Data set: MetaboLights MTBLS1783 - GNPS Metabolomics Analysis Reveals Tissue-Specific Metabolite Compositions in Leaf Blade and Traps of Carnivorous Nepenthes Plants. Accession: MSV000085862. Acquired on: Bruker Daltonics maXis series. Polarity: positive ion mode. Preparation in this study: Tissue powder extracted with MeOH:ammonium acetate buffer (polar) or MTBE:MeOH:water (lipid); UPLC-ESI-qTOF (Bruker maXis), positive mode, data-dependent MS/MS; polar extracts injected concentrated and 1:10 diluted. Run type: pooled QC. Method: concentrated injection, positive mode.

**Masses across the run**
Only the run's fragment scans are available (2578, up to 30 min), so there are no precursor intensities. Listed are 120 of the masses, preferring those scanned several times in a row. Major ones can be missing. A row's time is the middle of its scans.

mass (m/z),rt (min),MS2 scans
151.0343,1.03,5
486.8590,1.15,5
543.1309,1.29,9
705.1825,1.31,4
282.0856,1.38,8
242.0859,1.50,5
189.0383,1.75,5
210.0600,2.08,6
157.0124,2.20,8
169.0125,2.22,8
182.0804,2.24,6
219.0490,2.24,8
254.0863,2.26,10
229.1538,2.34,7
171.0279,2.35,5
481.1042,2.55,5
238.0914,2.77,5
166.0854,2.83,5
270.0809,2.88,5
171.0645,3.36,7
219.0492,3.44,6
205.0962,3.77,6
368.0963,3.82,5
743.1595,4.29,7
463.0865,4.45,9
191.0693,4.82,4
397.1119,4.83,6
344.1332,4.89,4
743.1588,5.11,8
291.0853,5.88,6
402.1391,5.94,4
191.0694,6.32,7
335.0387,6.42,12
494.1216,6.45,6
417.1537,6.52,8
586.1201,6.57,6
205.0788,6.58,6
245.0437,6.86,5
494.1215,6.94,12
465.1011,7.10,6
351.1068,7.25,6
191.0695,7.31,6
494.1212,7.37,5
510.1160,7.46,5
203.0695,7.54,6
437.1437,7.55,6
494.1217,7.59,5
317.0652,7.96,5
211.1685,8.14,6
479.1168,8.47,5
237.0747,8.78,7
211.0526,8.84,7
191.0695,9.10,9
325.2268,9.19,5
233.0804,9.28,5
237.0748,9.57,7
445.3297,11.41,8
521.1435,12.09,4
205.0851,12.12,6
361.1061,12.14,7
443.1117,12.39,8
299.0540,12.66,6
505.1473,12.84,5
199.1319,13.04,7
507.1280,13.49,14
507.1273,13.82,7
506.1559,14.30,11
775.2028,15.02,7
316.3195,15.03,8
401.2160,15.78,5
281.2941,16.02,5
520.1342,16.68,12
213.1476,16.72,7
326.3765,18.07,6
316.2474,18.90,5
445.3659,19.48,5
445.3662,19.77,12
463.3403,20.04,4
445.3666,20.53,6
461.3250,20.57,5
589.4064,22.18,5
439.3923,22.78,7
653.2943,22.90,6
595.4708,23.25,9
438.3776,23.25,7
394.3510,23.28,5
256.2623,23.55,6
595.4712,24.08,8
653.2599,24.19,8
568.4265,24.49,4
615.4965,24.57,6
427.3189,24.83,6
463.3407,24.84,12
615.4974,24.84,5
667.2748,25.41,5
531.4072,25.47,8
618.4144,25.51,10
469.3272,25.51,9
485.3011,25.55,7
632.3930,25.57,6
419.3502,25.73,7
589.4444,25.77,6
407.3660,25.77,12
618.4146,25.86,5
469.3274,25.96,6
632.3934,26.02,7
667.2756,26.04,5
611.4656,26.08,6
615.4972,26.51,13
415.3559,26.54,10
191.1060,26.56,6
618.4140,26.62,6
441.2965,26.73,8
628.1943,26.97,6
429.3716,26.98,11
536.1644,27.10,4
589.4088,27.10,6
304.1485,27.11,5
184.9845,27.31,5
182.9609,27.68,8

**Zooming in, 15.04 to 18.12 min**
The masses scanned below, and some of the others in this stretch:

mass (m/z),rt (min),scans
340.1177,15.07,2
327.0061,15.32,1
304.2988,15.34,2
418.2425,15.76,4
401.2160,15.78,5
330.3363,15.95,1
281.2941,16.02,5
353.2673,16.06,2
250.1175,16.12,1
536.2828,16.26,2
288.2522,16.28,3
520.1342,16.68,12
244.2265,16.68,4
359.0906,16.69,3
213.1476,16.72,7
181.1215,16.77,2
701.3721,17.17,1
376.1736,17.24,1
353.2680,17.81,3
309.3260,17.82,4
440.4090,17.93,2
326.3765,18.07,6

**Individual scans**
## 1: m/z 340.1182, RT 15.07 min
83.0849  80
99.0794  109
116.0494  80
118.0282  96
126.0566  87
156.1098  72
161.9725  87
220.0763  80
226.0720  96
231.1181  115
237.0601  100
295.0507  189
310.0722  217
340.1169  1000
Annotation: Tentative composition C19H18NO5+. This scan alone may not settle the call.

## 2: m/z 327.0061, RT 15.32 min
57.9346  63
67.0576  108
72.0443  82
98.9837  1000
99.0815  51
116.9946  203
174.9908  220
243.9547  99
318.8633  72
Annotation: Composition C9H19Cl3O4P+; not identified further. Class: Organic phosphoric acids and derivatives.

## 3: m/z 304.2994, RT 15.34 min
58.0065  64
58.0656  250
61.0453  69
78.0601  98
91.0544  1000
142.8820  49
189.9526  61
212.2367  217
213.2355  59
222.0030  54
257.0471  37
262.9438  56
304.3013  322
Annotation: C21H38N+; most likely C21H38N as [M]+. No structure assigned. Class: Benzene and substituted derivatives. This scan alone may not settle the call.
Annotated peaks: 58.0656 C3H8N+; 91.0544 C7H7+; 212.2367 C14H30N+ (C7H8 lost); 304.3013 C21H38N+ (precursor)

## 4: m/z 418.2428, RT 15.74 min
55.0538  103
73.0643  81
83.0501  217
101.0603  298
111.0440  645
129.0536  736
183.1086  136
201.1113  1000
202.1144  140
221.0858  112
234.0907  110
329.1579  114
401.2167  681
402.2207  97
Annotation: Composition C20H36NO8+; not identified further.
Annotated peaks: 55.0538 C4H7+; 73.0643 C4H9O+; 101.0603 C5H9O2+; 111.0440 C6H7O2+; 129.0536 C6H9O3+; 201.1113 C10H17O4+; 329.1579 C16H25O7+ (C4H11NO lost); 401.2167 C20H33O8+ (NH3 lost)

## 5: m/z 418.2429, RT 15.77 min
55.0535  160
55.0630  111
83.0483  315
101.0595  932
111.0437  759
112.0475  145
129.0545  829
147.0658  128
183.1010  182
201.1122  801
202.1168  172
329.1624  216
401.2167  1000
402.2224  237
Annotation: Composition C20H36NO8+; not identified further.
Annotated peaks: 55.0535 C4H7+; 83.0483 C5H7O+; 101.0595 C5H9O2+; 111.0437 C6H7O2+; 129.0545 C6H9O3+; 147.0658 C6H11O4+; 183.1010 C10H15O3+; 201.1122 C10H17O4+; 401.2167 C20H33O8+ (NH3 lost)

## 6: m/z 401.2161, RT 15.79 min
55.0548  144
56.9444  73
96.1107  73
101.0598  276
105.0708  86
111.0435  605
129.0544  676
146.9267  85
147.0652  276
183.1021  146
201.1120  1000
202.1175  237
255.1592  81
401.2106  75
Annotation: Composition C20H33O8+; not identified further.
Annotated peaks: 55.0548 C4H7+; 101.0598 C5H9O2+; 111.0435 C6H7O2+; 129.0544 C6H9O3+; 147.0652 C6H11O4+; 183.1021 C10H15O3+; 201.1120 C10H17O4+; 255.1592 C14H23O4+

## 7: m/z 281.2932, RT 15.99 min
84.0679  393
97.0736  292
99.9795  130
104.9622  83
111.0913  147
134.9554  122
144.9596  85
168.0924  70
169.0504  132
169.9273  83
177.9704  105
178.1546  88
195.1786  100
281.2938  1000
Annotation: Tentative composition C18H37N2+. This scan alone may not settle the call.

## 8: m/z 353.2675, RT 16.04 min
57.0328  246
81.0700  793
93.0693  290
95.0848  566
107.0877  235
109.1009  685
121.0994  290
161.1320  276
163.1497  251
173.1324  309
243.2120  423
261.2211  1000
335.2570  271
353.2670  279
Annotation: Likely the lipid MG 18:3 (C21H36O4, [M+H]+).
Annotated peaks: 57.0328 C3H5O+; 81.0700 C6H9+; 93.0693 C7H9+; 95.0848 C7H11+; 109.1009 C8H13+; 161.1320 C12H17+; 173.1324 C13H17+; 261.2211 C18H29O+ (C3H8O3 lost); 335.2570 C21H35O3+ (H2O lost); 353.2670 C21H37O4+ (precursor)

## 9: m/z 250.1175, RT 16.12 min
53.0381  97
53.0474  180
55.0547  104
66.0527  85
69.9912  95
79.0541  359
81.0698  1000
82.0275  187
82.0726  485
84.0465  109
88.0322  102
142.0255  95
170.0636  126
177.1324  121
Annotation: C12H16N3O3+; most likely C12H15N3O3 as [M+H]+. No structure assigned.
Annotated peaks: 53.0381 C4H5+; 55.0547 C4H7+; 69.9912 C2NO2+; 79.0541 C6H7+; 81.0698 C6H9+

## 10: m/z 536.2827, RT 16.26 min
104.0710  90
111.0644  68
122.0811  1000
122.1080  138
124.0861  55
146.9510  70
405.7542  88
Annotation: Fragments with one fitting formula: 124.0861 C6H10N3+, 122.0811 C4H12NO3+.

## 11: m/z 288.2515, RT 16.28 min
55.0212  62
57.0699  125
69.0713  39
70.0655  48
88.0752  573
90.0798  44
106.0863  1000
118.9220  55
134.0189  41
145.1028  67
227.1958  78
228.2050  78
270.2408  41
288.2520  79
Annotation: Tentatively Lauryl diethanolamide, CCCCCCCCCCCC(=O)N(CCO)CCO or a related isomer (C16H33NO3, [M+H]+). This scan alone may not settle the call.
Annotated peaks: 57.0699 C4H9+; 70.0655 C4H8N+; 88.0752 C4H10NO+; 106.0863 C4H12NO2+; 288.2520 C16H34NO3+ (precursor)
Candidates for C16H33NO3 [M+H]+, with the chance of each: 48% Lauryl diethanolamide, CCCCCCCCCCCC(=O)N(CCO)CCO; 52% something else

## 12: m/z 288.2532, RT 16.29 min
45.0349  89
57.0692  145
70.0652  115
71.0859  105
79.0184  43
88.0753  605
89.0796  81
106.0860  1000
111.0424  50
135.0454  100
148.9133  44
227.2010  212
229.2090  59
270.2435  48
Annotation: Neutral formula C16H33NO3 ([M+H]+); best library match Lauryl diethanolamide, SMILES CCCCCCCCCCCC(=O)N(CCO)CCO. The spectrum does not place double bonds or branches.
Annotated peaks: 57.0692 C4H9+; 70.0652 C4H8N+; 71.0859 C5H11+; 88.0753 C4H10NO+; 106.0860 C4H12NO2+; 227.2010 C14H27O2+ (C2H7NO lost)

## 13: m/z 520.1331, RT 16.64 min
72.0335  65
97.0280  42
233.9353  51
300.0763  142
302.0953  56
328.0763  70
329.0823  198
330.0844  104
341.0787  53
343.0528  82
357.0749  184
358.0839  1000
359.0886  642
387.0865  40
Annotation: Formula candidates: C26H22N3O9+, score 0.23.

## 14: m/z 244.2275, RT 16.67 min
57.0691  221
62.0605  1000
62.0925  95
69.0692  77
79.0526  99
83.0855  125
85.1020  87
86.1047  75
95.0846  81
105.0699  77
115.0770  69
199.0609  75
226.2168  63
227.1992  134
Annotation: Likely N-lauroylethanolamine, CCCCCCCCCCCC(=O)NCCO or a close isomer (C14H29NO2, [M+H]+).
Annotated peaks: 57.0691 C4H9+; 62.0605 C2H8NO+; 69.0692 C5H9+; 83.0855 C6H11+; 85.1020 C6H13+; 95.0846 C7H11+; 105.0699 C8H9+; 226.2168 C14H28NO+ (H2O lost); 227.1992 C14H27O2+ (NH3 lost)

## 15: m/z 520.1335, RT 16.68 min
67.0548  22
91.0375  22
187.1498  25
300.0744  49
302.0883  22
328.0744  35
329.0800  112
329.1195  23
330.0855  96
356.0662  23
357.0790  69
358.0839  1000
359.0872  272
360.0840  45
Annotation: Formula candidates: C26H22N3O9+, score 0.17.

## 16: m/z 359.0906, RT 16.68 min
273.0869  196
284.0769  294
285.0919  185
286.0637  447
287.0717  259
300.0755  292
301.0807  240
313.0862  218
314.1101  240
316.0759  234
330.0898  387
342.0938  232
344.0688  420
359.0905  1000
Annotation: Tentative composition C22H15O5+. This scan alone may not settle the call.

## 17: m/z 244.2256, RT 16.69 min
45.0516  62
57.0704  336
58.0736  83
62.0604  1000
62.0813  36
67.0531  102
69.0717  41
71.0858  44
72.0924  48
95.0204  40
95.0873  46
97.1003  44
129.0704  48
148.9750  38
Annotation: Fragments are those of a N-acylethanolamine. Mass fits NAE 12:0, C14H29NO2, as [M+H]+.
Annotated peaks: 57.0704 C4H9+; 62.0604 C2H8NO+; 67.0531 C5H7+; 71.0858 C5H11+; 97.1003 C7H13+

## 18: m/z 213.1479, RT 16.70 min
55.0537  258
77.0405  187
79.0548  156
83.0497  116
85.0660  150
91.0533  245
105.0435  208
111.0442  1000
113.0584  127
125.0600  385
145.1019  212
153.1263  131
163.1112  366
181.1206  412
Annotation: C12H21O3+; most likely C12H20O3 as [M+H]+. No structure assigned. This scan alone may not settle the call.
Annotated peaks: 55.0537 C4H7+; 79.0548 C6H7+; 83.0497 C5H7O+; 91.0533 C7H7+; 111.0442 C6H7O2+; 125.0600 C7H9O2+ (C5H12O lost); 145.1019 C11H13+; 153.1263 C10H17O+ (C2H4O2 lost); 163.1112 C11H15O+

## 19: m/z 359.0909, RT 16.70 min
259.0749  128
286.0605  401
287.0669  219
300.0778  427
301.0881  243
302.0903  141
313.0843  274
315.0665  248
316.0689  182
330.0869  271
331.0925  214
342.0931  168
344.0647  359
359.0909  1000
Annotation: Tentative composition C22H15O5+. This scan alone may not settle the call.

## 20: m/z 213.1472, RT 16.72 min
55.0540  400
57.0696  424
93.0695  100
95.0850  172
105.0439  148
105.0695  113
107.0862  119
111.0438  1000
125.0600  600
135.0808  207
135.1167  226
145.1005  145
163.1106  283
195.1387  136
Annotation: C12H21O3+; most likely C12H20O3 as [M+H]+. No structure assigned.
Annotated peaks: 55.0540 C4H7+; 57.0696 C4H9+; 93.0695 C7H9+; 95.0850 C7H11+; 105.0695 C8H9+; 107.0862 C8H11+; 111.0438 C6H7O2+; 125.0600 C7H9O2+ (C5H12O lost); 135.0808 C9H11O+; 135.1167 C10H15+ (C2H6O3 lost); 145.1005 C11H13+; 163.1106 C11H15O+

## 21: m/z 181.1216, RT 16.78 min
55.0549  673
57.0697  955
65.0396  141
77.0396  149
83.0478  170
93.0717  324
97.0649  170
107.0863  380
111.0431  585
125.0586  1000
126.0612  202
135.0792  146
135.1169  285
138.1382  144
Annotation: C11H17O2+; most likely C11H16O2 as [M+H]+. No structure assigned.
Annotated peaks: 55.0549 C4H7+; 57.0697 C4H9+; 97.0649 C6H9O+ (C5H8O lost); 111.0431 C6H7O2+ (C5H10 lost); 125.0586 C7H9O2+ (C4H8 lost); 135.0792 C9H11O+ (C2H6O lost); 135.1169 C10H15+ (CH2O2 lost)

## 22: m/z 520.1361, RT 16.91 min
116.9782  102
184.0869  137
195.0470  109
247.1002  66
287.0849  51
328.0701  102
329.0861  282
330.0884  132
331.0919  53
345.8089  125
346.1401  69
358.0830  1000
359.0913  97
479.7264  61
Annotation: Formula candidates: C23H26N3O9S+, score 0.27.

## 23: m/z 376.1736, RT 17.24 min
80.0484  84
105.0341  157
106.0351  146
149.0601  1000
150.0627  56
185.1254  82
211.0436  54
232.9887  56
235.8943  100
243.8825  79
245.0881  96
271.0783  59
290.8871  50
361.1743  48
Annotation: Likely Triethylene glycol dibenzoate, O=C(OCCOCCOCCOC(=O)c1ccccc1)c1ccccc1 (C20H22O6, [M+NH4]+). Class: Benzene and substituted derivatives. This scan alone may not settle the call.
Annotated peaks: 105.0341 C7H5O+ benzoyl; 149.0601 C9H9O2+ (piece *CCOC(=O)c1ccccc1)
Candidates for C20H22O6 [M+NH4]+, with the chance of each: 88% Triethylene glycol dibenzoate, O=C(OCCOCCOCCOC(=O)c1ccccc1)c1ccccc1; 12% something else

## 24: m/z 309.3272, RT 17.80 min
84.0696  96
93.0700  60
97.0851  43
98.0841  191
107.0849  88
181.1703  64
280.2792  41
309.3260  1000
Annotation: Fragments with one fitting formula: 107.0849 C8H11+, 93.0700 C7H9+.

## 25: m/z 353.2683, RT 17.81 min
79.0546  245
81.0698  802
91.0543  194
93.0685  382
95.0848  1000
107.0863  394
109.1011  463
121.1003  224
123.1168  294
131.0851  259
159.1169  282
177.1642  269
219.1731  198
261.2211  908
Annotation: Likely the lipid MG 18:3 (C21H36O4, [M+H]+).
Annotated peaks: 79.0546 C6H7+; 81.0698 C6H9+; 91.0543 C7H7+; 95.0848 C7H11+; 109.1011 C8H13+; 121.1003 C9H13+; 123.1168 C9H15+; 131.0851 C10H11+; 159.1169 C12H15+; 177.1642 C13H21+; 219.1731 C15H23O+; 261.2211 C18H29O+ (C3H8O3 lost)

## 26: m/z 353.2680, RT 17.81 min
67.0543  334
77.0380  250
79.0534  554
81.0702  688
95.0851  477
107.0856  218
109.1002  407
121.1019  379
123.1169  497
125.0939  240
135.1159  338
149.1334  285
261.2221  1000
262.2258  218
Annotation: Composition C21H37O4+; not identified further.
Annotated peaks: 67.0543 C5H7+; 77.0380 C6H5+; 79.0534 C6H7+; 81.0702 C6H9+; 95.0851 C7H11+; 107.0856 C8H11+; 109.1002 C8H13+; 123.1169 C9H15+; 135.1159 C10H15+

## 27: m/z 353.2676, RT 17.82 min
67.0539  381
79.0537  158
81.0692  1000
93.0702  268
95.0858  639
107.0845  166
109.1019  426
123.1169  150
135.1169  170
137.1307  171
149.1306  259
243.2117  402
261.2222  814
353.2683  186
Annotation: [M+H]+ of MG 18:3, C21H36O4.
Annotated peaks: 67.0539 C5H7+; 79.0537 C6H7+; 81.0692 C6H9+; 93.0702 C7H9+; 95.0858 C7H11+; 107.0845 C8H11+; 109.1019 C8H13+; 123.1169 C9H15+; 135.1169 C10H15+; 353.2683 C21H37O4+ (precursor)

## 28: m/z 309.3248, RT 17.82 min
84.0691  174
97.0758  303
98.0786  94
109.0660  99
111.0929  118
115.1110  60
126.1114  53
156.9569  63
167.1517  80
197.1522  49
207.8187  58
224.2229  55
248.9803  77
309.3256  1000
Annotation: Tentatively 2-heptadecyl-4,5-dihydro-1H-imidazole, CCCCCCCCCCCCCCCCCC1=NCCN1 or a related isomer (C20H40N2, [M+H]+).

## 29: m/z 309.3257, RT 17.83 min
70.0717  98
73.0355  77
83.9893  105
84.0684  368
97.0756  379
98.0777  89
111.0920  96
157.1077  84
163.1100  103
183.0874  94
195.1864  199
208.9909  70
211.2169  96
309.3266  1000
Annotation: Tentative composition C20H41N2+.

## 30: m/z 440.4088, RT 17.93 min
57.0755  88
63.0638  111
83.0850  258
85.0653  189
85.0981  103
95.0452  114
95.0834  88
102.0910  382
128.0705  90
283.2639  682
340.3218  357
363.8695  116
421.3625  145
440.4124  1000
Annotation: Fragments with one fitting formula: 128.0705 C6H10NO2+, 102.0910 C5H12NO+, 83.0850 C6H11+.

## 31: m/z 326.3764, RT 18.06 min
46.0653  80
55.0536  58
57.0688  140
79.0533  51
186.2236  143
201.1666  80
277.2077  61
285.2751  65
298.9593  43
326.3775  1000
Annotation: Tentative composition C22H48N+.

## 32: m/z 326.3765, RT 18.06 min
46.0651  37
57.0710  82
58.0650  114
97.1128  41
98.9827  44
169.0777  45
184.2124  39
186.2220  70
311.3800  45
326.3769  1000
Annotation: Composition C22H48N+; not identified further.

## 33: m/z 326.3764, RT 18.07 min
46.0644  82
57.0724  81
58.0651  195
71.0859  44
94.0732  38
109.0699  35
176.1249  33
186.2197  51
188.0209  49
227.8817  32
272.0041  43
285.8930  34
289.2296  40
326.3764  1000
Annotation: Composition C22H48N+; not identified further.

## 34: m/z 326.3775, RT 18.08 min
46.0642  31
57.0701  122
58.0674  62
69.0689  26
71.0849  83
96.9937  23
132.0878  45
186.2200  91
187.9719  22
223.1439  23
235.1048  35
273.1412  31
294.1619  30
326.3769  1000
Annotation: Composition C22H48N+; not identified further.

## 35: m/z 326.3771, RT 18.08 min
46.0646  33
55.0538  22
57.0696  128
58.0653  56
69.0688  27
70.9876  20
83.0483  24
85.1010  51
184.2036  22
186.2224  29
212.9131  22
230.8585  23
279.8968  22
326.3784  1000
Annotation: Composition C22H48N+; not identified further.
Annotated peaks: 46.0646 C2H8N+; 55.0538 C4H7+; 57.0696 C4H9+; 58.0653 C3H8N+; 69.0688 C5H9+; 85.1010 C6H13+; 326.3784 C22H48N+ (precursor)

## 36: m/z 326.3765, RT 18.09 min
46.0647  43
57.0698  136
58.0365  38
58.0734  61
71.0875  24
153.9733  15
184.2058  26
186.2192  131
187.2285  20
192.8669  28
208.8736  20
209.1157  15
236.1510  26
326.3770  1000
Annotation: Composition C22H48N+; not identified further.

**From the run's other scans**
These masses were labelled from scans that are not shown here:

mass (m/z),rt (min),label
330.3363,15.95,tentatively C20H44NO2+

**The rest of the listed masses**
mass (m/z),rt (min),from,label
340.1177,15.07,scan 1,tentatively C19H18NO5+
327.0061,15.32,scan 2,C9H19Cl3O4P+
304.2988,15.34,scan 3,probably C21H38N [M]+
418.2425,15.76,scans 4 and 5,C20H36NO8+
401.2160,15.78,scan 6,C20H33O8+
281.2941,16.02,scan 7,tentatively C18H37N2+
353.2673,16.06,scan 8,"likely MG 18:3, C21H36O4 [M+H]+"
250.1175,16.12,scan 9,probably C12H15N3O3 [M+H]+
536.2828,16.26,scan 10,unlabelled
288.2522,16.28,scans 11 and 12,"putatively Lauryl diethanolamide or an isomer, C16H33NO3 [M+H]+, usually a lab contaminant"
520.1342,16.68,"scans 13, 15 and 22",unlabelled
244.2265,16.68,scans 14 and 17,"likely N-lauroylethanolamine or an isomer, C14H29NO2 [M+H]+"
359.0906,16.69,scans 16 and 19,tentatively C22H15O5+
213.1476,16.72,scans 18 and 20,probably C12H20O3 [M+H]+
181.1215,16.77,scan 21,probably C11H16O2 [M+H]+
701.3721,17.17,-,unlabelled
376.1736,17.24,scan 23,"likely Triethylene glycol dibenzoate, C20H22O6 [M+NH4]+, usually a lab contaminant"
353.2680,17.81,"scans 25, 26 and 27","likely MG 18:3, C21H36O4 [M+H]+"
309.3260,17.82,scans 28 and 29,"tentatively 2-heptadecyl-4,5-dihydro-1H-imidazole or an isomer, C20H40N2 [M+H]+, usually a lab contaminant"
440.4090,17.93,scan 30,unlabelled
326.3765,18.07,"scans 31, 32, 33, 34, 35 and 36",tentatively C22H48N+